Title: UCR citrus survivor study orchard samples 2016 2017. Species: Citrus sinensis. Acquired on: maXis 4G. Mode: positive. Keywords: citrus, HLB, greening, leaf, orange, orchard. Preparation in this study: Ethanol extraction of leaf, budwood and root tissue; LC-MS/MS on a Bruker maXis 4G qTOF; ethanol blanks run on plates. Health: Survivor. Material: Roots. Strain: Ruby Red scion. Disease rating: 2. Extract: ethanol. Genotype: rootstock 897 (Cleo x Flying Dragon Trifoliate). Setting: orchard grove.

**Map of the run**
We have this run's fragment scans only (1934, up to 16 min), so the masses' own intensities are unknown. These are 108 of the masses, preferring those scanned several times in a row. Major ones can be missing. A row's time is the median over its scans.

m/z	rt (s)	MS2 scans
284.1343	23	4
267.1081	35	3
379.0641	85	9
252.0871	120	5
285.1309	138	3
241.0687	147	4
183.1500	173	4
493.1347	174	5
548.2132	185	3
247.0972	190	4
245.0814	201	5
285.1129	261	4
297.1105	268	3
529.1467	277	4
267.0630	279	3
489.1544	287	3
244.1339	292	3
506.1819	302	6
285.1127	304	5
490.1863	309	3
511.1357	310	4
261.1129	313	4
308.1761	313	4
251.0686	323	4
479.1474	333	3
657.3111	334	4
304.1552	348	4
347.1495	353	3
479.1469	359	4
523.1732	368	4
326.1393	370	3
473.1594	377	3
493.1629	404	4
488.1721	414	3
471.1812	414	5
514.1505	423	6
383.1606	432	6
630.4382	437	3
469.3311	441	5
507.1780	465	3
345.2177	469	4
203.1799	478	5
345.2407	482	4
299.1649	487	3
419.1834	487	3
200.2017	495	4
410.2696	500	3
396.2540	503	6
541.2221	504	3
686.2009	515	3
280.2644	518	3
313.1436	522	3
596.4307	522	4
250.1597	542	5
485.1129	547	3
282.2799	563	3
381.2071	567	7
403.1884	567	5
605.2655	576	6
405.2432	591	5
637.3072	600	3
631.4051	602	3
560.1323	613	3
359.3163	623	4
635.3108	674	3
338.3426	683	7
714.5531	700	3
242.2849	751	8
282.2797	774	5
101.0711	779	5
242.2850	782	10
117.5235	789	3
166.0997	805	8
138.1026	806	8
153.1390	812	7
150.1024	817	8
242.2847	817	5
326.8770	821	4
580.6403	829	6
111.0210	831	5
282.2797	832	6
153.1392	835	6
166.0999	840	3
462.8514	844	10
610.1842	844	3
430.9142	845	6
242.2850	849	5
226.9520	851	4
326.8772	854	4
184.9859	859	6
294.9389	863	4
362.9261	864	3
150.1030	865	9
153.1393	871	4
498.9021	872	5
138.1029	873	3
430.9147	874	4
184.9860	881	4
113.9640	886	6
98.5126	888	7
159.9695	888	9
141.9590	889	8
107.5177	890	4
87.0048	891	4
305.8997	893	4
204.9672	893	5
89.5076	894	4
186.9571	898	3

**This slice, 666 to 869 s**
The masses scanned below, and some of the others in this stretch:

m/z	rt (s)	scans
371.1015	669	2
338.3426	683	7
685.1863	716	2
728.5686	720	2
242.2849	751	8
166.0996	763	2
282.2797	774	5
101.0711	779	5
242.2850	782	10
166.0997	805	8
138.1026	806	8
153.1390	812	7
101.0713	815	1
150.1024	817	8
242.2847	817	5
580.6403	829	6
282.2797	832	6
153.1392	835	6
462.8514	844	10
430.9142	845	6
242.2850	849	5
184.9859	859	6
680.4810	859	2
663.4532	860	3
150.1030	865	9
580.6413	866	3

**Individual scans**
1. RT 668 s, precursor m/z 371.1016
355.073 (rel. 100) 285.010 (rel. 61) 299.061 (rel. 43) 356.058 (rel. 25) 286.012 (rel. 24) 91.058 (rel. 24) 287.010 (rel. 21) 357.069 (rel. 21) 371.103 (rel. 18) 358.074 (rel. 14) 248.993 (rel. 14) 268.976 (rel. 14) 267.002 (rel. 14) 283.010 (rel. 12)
Likely siloxane background ion. Confidence 0.95.

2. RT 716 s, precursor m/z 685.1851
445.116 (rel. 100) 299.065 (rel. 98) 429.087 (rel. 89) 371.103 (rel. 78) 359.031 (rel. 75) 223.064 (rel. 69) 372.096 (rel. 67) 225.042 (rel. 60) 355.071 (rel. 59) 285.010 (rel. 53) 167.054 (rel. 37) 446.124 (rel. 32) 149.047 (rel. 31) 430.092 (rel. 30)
Likely siloxane background ion. Confidence 0.95.

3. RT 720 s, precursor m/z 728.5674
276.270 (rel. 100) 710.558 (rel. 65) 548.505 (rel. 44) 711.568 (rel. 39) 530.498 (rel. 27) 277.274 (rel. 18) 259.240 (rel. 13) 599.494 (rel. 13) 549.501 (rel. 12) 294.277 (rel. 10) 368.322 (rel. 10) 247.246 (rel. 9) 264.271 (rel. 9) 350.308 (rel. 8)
Lipid HexCer 35:2;O3 (C41H77NO9, [M+H]+); chains and positions are not fixed. Confidence 0.93.
Peaks:
- 264.271: C18H34N+
- 276.270: C19H34N+
- 350.308: C22H40NO2+
- 530.498: C35H64NO2+ loss of C6H14O7
- 548.505: C35H66NO3+ loss of C6H12O6
- 549.501: C39H65O+
- 599.494: C35H67O7+ loss of C6H11NO2
- 710.558: C41H76NO8+ loss of H2O

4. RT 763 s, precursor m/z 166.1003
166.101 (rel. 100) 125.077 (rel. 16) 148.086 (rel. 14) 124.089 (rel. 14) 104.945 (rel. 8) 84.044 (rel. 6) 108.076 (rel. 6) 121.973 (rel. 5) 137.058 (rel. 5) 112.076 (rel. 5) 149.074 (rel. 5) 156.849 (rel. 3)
Neutral losses: NH3 to 149.074, C2H2O to 124.089.

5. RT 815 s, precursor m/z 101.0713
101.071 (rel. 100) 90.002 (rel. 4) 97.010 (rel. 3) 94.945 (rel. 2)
Ion formula probably C4H9N2O+. This scan alone may not settle the call.

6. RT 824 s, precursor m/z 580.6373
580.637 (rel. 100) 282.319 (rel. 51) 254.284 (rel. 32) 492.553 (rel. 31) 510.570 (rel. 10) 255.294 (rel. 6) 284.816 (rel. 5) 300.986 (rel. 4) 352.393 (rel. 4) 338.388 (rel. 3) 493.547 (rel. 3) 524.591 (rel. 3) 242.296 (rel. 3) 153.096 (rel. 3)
Ion formula probably C39H82NO+. Confidence 0.60.
Peaks:
- 254.284: C17H36N+
- 282.319: C19H40N+
- 352.393: C24H50N+
- 492.553: C34H70N+ loss of C5H12O
- 580.637: C39H82NO+ (precursor)

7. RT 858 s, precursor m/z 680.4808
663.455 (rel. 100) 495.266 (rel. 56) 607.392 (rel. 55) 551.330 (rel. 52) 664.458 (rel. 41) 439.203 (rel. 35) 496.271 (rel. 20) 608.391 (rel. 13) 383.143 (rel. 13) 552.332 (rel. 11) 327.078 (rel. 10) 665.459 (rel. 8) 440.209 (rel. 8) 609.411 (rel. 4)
[M+NH4]+ of C42H63O4P, probably Tris(2,4-di-tert-butylphenyl)phosphate, CC(C)(C)c1ccc(OP(=O)(Oc2ccc(C(C)(C)C)cc2C(C)(C)C)Oc2ccc(C(C)(C)C)cc2C(C)(C)C)c(C(C)(C)C)c1. Confidence 0.84. Likely class: Organic phosphoric acids and derivatives.
Possible structures for C42H63O4P [M+NH4]+ (probability):
- Tris(2,4-di-tert-butylphenyl)phosphate, CC(C)(C)c1ccc(OP(=O)(Oc2ccc(C(C)(C)C)cc2C(C)(C)C)Oc2ccc(C(C)(C)C)cc2C(C)(C)C)c(C(C)(C)C)c1 (0.84)
- none of these (0.16)
Peaks:
- 327.078: C18H16O4P+
- 383.143: C22H24O4P+
- 439.203: C26H32O4P+
- 495.266: C30H40O4P+ loss of C12H27N
- 551.330: C34H48O4P+ loss of C8H19N
- 607.392: C38H56O4P+ loss of C4H11N
- 608.391: C37H55NO4P+ loss of C5H12
- 609.411: C38H58O4P+ loss of C4H9N
- 663.455: C42H64O4P+ loss of NH3

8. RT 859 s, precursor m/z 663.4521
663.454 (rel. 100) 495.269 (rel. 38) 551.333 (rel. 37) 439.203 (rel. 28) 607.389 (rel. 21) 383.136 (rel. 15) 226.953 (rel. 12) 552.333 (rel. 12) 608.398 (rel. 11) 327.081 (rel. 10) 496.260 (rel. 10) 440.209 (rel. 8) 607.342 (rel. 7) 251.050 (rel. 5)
Elutes with scan 7, and the two masses fit one molecule, C42H63O4P, as [M+NH4]+ there and [M+H]+ here. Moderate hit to Tris(2,4-di-tert-butylphenyl)phosphate, CC(C)(C)c1cc(C(C)(C)C)ccc1OP(=O)(Oc1ccc(C(C)(C)C)cc1C(C)(C)C)Oc1ccc(C(C)(C)C)cc1C(C)(C)C; C42H63O4P as [M+H]+. The formula is firmer than the structure.
Peaks:
- 439.203: C26H32O4P+
- 495.269: C30H40O4P+ loss of C12H24
- 551.333: C34H48O4P+ loss of C8H16
- 607.389: C38H56O4P+ loss of C4H8
- 663.454: C42H64O4P+ (precursor)

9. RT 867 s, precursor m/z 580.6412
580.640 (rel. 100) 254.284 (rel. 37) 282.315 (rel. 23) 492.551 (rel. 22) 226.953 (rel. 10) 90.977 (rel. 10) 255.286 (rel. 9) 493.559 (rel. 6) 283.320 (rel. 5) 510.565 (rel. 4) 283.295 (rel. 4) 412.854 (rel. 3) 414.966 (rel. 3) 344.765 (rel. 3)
Ion formula probably C39H82NO+. Confidence 0.56.
Peaks:
- 254.284: C17H36N+
- 282.315: C19H40N+
- 492.551: C34H70N+ loss of C5H12O
- 510.565: C34H72NO+ loss of C5H10
- 580.640: C39H82NO+ (precursor)

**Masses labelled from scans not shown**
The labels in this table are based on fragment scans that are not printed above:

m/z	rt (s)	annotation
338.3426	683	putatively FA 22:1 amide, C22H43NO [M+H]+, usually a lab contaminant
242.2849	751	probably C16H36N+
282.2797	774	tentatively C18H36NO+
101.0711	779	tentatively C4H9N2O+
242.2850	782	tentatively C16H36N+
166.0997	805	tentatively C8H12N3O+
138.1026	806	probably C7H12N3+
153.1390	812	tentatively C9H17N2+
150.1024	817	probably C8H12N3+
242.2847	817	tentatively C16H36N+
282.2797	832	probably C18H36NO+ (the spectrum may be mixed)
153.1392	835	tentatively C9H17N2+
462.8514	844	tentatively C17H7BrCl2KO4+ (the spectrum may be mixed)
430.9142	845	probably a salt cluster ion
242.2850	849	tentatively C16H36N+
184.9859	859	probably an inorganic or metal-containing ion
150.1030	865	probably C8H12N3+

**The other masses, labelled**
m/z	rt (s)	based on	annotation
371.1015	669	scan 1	probably a siloxane background ion
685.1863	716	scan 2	probably a siloxane background ion
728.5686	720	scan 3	HexCer 35:2;O3, C41H77NO9 [M+H]+
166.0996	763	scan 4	unknown
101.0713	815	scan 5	tentatively C4H9N2O+
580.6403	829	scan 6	tentatively C39H82NO+
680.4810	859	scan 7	likely Tris(2,4-di-tert-butylphenyl)phosphate, C42H63O4P [M+NH4]+, usually a lab contaminant
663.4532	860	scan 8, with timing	probably [M+H]+ of the molecule that gives 680.4810 (likely Tris(2,4-di-tert-butylphenyl)phosphate), usually a lab contaminant
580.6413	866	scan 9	tentatively C39H82NO+

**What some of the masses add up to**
- At 859 s, 2 masses probably come from one molecule, likely Tris(2,4-di-tert-butylphenyl)phosphate (C42H63O4P), usually a lab contaminant: 680.4810 [M+NH4]+ and 663.4532 [M+H]+.